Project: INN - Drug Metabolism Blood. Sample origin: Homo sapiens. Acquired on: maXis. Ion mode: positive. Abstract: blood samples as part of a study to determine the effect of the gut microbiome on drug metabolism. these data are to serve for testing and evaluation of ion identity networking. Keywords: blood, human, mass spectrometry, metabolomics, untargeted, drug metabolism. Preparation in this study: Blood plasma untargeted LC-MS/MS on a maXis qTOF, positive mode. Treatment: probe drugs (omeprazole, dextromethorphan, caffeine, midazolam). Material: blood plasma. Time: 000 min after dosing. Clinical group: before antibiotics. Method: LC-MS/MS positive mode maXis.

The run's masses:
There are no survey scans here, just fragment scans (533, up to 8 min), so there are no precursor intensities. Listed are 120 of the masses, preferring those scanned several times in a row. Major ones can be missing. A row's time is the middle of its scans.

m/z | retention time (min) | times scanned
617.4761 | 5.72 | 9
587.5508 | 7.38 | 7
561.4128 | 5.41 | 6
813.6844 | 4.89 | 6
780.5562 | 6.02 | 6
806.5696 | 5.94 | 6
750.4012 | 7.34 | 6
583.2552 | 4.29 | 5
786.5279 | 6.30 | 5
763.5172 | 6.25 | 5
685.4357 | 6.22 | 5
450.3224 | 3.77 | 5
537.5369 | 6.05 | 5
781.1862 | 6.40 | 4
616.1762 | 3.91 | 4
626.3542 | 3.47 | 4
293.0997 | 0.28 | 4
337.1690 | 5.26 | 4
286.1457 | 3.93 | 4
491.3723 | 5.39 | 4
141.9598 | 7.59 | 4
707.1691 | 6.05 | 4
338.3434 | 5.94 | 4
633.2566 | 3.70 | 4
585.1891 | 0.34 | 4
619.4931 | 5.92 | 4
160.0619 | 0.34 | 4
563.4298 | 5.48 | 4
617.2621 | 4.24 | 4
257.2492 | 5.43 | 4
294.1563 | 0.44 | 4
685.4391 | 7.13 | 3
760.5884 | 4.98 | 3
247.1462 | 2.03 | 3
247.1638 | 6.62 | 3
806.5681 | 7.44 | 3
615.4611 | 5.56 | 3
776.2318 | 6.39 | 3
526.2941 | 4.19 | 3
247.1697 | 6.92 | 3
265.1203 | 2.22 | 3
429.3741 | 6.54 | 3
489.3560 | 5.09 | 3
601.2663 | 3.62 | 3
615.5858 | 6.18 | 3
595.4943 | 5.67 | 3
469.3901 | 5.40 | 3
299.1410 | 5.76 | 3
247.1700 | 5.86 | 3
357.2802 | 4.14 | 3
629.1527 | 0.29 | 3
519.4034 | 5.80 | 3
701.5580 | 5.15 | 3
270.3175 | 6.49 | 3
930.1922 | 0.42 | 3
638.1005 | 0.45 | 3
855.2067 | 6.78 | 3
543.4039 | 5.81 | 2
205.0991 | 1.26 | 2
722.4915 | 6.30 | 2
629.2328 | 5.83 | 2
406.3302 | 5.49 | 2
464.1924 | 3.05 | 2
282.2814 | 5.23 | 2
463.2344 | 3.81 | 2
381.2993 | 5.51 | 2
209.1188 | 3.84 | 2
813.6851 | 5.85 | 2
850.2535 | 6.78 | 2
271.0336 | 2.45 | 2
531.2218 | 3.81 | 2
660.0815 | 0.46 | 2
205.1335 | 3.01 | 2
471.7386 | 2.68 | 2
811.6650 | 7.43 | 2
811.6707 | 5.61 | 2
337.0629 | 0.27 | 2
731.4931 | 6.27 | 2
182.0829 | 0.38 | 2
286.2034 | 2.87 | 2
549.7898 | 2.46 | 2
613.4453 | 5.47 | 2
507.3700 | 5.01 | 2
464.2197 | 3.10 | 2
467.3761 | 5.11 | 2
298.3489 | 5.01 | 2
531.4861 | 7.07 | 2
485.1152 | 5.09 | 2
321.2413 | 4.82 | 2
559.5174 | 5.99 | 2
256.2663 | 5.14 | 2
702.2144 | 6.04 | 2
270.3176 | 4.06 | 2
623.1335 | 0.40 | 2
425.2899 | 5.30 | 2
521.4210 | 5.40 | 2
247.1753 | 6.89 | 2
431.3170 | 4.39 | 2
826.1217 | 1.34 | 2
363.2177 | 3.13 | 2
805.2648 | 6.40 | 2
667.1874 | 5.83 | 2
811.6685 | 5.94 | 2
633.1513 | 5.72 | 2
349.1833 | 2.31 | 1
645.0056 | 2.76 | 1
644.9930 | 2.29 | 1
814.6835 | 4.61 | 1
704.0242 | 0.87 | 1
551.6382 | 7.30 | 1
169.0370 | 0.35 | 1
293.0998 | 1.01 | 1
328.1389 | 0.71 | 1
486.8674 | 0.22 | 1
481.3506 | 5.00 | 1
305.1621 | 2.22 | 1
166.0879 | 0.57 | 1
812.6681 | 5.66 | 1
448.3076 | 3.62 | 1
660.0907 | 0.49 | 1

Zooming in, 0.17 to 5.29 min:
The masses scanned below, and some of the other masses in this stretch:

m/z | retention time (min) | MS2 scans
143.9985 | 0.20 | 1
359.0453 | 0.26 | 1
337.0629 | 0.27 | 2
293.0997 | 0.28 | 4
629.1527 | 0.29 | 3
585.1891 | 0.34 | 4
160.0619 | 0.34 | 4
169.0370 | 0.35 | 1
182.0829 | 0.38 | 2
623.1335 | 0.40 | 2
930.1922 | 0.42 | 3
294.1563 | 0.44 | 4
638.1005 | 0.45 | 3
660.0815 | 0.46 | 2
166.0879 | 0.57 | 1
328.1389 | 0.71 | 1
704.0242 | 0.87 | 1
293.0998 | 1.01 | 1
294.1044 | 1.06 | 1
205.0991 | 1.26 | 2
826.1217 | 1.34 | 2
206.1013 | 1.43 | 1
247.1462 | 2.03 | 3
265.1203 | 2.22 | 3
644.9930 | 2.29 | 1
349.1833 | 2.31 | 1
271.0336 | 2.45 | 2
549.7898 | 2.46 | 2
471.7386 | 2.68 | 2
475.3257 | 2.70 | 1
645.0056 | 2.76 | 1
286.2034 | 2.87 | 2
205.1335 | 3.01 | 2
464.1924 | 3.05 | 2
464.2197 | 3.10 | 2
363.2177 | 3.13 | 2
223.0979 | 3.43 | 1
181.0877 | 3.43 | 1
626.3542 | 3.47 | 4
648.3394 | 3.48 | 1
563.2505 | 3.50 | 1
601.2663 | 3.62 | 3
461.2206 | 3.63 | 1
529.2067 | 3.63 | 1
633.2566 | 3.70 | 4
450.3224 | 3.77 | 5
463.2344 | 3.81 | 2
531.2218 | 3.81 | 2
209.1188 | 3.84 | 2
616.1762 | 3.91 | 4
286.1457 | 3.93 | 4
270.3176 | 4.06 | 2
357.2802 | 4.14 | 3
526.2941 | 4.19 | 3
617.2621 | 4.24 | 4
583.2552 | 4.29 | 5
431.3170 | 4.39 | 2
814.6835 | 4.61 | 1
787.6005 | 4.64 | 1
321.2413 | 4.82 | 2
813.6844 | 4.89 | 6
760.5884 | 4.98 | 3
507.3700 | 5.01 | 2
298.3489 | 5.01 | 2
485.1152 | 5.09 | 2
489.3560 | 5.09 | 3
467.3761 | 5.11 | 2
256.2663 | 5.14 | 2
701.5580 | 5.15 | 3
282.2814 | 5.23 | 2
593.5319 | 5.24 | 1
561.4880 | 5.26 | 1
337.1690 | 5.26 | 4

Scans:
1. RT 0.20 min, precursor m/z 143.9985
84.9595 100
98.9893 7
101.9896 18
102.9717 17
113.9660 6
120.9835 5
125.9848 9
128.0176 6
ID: Likely inorganic or metal-containing ion. Estimated probability 0.80.

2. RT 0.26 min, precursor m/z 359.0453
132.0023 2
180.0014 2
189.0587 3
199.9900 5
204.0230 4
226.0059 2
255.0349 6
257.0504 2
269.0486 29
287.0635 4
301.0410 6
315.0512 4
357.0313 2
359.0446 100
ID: Tentative formulas, best first: C15H11N4O5S+, score 0.42. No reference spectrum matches.

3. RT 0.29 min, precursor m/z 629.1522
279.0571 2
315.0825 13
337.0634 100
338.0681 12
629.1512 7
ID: Tentative formulas, best first: C30H29O15+, score 0.33. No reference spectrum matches.

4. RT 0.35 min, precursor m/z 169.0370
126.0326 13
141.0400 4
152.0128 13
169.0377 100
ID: Composition C5H5N4O3+; not identified further.

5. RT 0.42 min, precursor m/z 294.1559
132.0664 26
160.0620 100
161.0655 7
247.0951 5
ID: Likely formula C12H23NO7 ([M+H]+, ion C12H24NO7+). Estimated probability 0.77. Class: Carboxylic acids and derivatives.
Annotated peaks:
160.0620 C6H10NO4+
132.0664 C5H10NO3+

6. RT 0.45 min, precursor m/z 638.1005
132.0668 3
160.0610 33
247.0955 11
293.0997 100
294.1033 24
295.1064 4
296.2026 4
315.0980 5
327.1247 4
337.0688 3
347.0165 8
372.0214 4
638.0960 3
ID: Tentative formulas, best first: C26H24NO18+, score 0.32. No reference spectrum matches.

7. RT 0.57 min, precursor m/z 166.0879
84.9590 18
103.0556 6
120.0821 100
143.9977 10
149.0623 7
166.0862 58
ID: Likely Phenylalanine, NC(Cc1ccccc1)C(=O)O (C9H11NO2, [M+H]+). Estimated probability 0.90. Class: Carboxylic acids and derivatives.
Structure candidates for C9H11NO2 [M+H]+, most likely first:
Phenylalanine, NC(Cc1ccccc1)C(=O)O (0.90)
something else (0.10)
Annotated peaks:
166.0862 precursor
120.0821 C8H10N+ phenylalanine immonium
103.0556 C8H7+

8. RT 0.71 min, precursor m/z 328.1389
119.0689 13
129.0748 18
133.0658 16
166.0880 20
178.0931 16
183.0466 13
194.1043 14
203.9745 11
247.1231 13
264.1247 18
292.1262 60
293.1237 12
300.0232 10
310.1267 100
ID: Likely formula C15H21NO7 ([M+H]+, ion C15H22NO7+). This scan alone may not settle the call. Estimated probability 0.75.
Annotated peaks:
310.1267 C15H20NO6+
264.1247 C14H18NO4+
194.1043 C7H16NO5+
166.0880 C9H12NO2+
133.0658 C9H9O+
119.0689 C5H11O3+

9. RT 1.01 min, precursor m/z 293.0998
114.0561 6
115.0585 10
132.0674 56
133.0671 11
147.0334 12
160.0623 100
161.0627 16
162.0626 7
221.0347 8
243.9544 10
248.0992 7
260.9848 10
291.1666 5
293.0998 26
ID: Likely EDTA, O=C(O)CN(CCN(CC(=O)O)CC(=O)O)CC(=O)O (C10H16N2O8, [M+H]+). Estimated probability 0.89. Class: Carboxylic acids and derivatives.
Structure candidates for C10H16N2O8 [M+H]+, most likely first:
EDTA, O=C(O)CN(CCN(CC(=O)O)CC(=O)O)CC(=O)O (0.89)
something else (0.11)
Annotated peaks:
293.0998 precursor
160.0623 C6H10NO4+ (piece *CCN(CC(=O)O)CC(=O)O)
132.0674 C5H10NO3+
114.0561 C5H8NO2+

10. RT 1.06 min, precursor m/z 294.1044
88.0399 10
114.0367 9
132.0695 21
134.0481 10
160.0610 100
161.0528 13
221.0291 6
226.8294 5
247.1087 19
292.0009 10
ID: [M+H]+ of C10H16N2O8; best candidate, uncertain: EDTA, O=C(O)CN(CCN(CC(=O)O)CC(=O)O)CC(=O)O. What was isolated is the M+1 isotope of that ion. Estimated probability 0.57.

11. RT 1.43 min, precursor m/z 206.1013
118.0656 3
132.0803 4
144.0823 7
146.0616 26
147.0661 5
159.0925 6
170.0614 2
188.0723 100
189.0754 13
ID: Likely Tryptophan, NC(Cc1c[nH]c2ccccc12)C(=O)O (C11H12N2O2, [M+H]+). What was isolated is the M+1 isotope of that ion. Estimated probability 0.71.

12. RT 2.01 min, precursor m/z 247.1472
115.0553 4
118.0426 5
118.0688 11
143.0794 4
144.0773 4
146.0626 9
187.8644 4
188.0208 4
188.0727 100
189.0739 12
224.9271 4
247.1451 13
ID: Composition C14H19N2O2+; not identified further. This scan alone may not settle the call. Estimated probability 0.98.
Annotated peaks:
247.1451 precursor
188.0727 C11H10NO2+
115.0553 C9H7+

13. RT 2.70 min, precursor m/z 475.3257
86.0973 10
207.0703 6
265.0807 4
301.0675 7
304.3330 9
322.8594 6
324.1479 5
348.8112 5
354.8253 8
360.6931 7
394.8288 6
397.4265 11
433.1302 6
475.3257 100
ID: Composition C24H44N4NaO4+; not identified further. This ion alone may not settle the call.

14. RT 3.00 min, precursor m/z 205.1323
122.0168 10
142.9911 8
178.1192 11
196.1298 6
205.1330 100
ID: Composition C10H18N2NaO+; not identified further. This scan alone may not settle the call.

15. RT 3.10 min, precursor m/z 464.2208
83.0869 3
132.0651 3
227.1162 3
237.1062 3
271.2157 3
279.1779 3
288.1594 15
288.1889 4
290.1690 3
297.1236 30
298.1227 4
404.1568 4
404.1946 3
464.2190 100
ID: Precursor loses C6H8O6 to 288.1889. Low-mass fragments fit 132.0651 C5H10NO3+, 83.0869 C6H11+. No formula scored well. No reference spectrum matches.

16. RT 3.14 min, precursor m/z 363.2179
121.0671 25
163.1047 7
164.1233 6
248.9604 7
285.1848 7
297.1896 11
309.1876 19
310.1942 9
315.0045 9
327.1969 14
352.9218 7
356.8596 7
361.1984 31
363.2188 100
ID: Ion formula probably C21H31O5+.

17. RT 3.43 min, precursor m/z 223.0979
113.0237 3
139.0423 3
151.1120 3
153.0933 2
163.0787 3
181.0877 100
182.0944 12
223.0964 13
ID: Composition C12H15O4+; not identified further. Estimated probability 1.00.
Annotated peaks:
223.0964 precursor
181.0877 C10H13O3+

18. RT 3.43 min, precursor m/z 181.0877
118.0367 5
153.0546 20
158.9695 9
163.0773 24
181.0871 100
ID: Likely formula C10H12O3 ([M+H]+, ion C10H13O3+). This scan alone may not settle the call. Estimated probability 0.74.
Structure candidates for C10H12O3 [M+H]+, most likely first:
Ethyl 4-methoxybenzoate, CCOC(=O)c1ccc(OC)cc1 (0.21)
6-methyl-3,4-dihydro-2H-chromene-5,8-diol, Cc1cc(O)c2c(c1O)CCCO2 (0.04)
something else (0.75)
Annotated peaks:
181.0871 precursor
163.0773 C10H11O2+
153.0546 C8H9O3+

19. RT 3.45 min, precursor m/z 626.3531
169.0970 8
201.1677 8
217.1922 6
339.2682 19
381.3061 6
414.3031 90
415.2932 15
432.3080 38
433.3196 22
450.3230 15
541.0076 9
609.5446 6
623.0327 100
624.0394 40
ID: Likely formula C32H51NO11 ([M+H]+, ion C32H52NO11+). Estimated probability 0.91. Class: Steroids and steroid derivatives.
Structure candidates for C32H51NO11 [M+H]+, most likely first:
Glycochenodeoxycholic acid 3-glucuronide, CC(CCC(=O)NCC(=O)O)C1CCC2C3C(O)CC4CC(OC5OC(C(=O)O)C(O)C(O)C5O)CCC4(C)C3CCC12C (0.23)
CC(CCC(=O)NCC(=O)O)C1CCC2C3CCC4CC(OC5OC(C(=O)O)C(O)C(O)C5O)CCC4(C)C3CC(O)C12C (in silico) (0.08)
something else (0.69)
Annotated peaks:
450.3230 C26H44NO5+
414.3031 C26H40NO3+
339.2682 C24H35O+

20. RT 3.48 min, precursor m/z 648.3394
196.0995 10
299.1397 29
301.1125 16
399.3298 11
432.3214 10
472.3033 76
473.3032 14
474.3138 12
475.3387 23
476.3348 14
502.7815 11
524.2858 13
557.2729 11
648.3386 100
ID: Comes out with scan 19, and together they fit one molecule, C32H51NO11, as [M+H]+ there and [M+Na]+ here. The ion is then C32H51NNaO11+.
Structure candidates for C32H51NO11 [M+Na]+, most likely first:
CC(CCC(=O)NCC(=O)O)C1CCC2C3CCC4CC(OC5OC(C(=O)O)C(O)C(O)C5O)CCC4(C)C3CC(O)C12C (in silico) (0.06)
Glycochenodeoxycholic acid 3-glucuronide, CC(CCC(=O)NCC(=O)O)C1CCC2C3C(O)CC4CC(OC5OC(C(=O)O)C(O)C(O)C5O)CCC4(C)C3CCC12C (0.04)
something else (0.90)
Annotated peaks:
648.3386 precursor
557.2729 C29H42NaO9+
474.3138 C26H45NNaO5+
472.3033 C26H43NNaO5+
399.3298 C27H43O2+
301.1125 C10H21O10+

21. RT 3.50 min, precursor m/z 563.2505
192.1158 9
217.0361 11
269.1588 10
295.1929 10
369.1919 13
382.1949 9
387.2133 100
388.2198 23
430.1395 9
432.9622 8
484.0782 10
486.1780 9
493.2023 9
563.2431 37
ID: Ion formula probably C27H40NaO11+. This scan alone may not settle the call. Estimated probability 0.77.
Annotated peaks:
563.2431 precursor
387.2133 C21H32NaO5+
295.1929 C17H27O4+
269.1588 C11H25O7+
217.0361 C8H9O7+

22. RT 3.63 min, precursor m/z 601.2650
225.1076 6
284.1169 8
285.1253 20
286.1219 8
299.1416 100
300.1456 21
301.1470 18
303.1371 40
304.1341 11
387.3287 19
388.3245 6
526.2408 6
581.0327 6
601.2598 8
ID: Ion formula probably C33H37N4O7+. Estimated probability 0.59. Class: Tetrapyrroles and derivatives.
Annotated peaks:
601.2598 precursor
304.1341 C20H18NO2+
284.1169 C19H14N3+
225.1076 C7H17N2O6+

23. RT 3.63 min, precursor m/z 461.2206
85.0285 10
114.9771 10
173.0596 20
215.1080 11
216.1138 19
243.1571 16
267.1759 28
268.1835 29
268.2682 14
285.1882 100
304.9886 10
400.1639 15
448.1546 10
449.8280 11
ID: Ion formula probably C25H33O8+. This scan alone may not settle the call. Estimated probability 0.79.
Annotated peaks:
285.1882 C19H25O2+
267.1759 C19H23O+
243.1571 C13H23O4+
215.1080 C14H15O2+
173.0596 C11H9O2+
85.0285 C4H5O2+

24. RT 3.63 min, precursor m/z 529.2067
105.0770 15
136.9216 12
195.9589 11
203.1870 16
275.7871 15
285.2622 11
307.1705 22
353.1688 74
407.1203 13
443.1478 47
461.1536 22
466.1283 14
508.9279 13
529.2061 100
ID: Ion formula probably C26H34NaO10+. This scan alone may not settle the call.

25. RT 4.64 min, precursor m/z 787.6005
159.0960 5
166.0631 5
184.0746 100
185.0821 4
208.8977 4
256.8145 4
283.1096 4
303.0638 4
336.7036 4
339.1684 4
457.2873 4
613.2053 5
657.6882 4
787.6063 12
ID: Ion formula probably C44H85NO8P+. What was isolated is the M+1 isotope of that ion. Estimated probability 0.65.

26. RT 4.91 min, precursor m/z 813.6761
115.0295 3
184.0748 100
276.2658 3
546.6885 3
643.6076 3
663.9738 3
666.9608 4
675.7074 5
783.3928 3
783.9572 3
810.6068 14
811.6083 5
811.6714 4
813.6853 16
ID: Likely formula C47H93N2O6P ([M+H]+, ion C47H94N2O6P+). This scan alone may not settle the call. Estimated probability 0.79.

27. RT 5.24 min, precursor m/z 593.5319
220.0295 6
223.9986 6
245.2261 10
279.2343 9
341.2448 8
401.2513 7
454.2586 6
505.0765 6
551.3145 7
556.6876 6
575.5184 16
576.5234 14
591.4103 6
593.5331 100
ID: Precursor loses H2O to 575.5184. Tentative formulas, best first: C36H69N2O4+, score 0.11. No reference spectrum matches.

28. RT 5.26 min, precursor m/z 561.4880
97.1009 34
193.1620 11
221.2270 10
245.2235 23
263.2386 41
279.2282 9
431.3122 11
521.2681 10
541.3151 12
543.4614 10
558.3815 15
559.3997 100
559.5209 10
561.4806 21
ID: Ion formula probably C36H65O4+.

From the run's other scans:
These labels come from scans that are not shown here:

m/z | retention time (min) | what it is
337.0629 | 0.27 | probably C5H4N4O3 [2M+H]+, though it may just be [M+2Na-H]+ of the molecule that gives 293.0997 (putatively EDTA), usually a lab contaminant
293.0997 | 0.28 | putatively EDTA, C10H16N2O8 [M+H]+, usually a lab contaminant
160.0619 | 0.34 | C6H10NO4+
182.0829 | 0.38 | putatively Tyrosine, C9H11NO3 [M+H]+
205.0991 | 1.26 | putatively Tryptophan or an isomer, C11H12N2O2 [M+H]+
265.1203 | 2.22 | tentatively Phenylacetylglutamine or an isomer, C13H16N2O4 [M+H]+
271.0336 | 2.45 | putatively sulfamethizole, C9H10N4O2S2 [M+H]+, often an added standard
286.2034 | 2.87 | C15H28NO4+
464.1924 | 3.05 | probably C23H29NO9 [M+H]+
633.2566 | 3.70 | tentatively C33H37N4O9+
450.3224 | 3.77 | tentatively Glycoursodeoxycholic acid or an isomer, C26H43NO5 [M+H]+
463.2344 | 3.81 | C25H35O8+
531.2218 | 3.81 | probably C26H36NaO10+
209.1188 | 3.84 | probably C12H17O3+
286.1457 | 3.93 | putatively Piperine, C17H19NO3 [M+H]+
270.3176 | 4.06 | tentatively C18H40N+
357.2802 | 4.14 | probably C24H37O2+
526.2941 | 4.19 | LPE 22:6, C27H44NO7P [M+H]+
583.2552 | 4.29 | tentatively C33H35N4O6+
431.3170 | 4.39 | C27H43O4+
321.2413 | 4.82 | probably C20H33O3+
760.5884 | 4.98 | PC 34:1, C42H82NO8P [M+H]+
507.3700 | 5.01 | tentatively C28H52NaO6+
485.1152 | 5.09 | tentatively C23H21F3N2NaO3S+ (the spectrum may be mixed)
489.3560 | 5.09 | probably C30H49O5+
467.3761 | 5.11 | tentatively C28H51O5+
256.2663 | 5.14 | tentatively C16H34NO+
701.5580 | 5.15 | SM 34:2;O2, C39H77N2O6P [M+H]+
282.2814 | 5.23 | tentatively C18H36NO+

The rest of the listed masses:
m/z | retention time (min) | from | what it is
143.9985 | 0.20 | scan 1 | probably an inorganic or metal-containing ion
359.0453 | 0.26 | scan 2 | unknown
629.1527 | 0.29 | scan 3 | unknown
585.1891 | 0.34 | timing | probably [2M+H]+ of the molecule that gives 293.0997 (putatively EDTA), usually a lab contaminant
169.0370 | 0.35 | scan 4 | probably C5H5N4O3+
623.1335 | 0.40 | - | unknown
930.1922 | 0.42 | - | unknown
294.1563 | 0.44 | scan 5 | probably C12H23NO7 [M+H]+
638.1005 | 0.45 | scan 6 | unknown
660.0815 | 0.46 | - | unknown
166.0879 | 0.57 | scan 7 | likely Phenylalanine, C9H11NO2 [M+H]+
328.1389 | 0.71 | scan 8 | probably C15H21NO7 [M+H]+
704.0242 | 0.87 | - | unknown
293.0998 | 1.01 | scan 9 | likely EDTA, C10H16N2O8 [M+H]+, usually a lab contaminant
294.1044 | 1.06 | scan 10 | perhaps an isotope peak of C10H17N2O8+
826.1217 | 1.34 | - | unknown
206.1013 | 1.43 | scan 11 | perhaps an isotope peak of C11H13N2O2+
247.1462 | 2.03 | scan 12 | probably C14H19N2O2+
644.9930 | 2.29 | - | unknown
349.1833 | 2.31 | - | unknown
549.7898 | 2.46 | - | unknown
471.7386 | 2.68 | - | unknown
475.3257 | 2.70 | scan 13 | probably C24H44N4NaO4+
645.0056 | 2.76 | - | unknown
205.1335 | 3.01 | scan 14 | probably C10H18N2NaO+
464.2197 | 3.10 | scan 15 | unknown
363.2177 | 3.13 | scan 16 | tentatively C21H31O5+
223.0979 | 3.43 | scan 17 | C12H15O4+
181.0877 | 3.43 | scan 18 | probably C10H12O3 [M+H]+
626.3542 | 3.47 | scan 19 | probably C32H51NO11 [M+H]+
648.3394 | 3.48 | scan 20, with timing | probably [M+Na]+ of the molecule that gives 626.3542 (C32H51NO11)
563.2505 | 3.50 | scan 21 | tentatively C27H40NaO11+
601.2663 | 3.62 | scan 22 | tentatively C33H37N4O7+
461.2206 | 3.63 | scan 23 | tentatively C25H33O8+
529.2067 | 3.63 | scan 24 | tentatively C26H34NaO10+
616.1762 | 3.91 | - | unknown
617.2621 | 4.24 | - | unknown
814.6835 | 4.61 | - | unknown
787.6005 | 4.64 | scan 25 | perhaps an isotope peak of C44H85NO8P+
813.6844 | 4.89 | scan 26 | probably C47H93N2O6P [M+H]+
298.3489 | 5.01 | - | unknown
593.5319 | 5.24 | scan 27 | unknown
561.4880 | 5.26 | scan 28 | tentatively C36H65O4+
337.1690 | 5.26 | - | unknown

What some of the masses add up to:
- At 0.28 min, 2 masses probably come from one molecule, putatively EDTA (C10H16N2O8), usually a lab contaminant: 293.0997 [M+H]+ and 585.1891 [2M+H]+.
- At 3.47 min, 2 masses probably come from one molecule, C32H51NO11: 626.3542 [M+H]+ and 648.3394 [M+Na]+.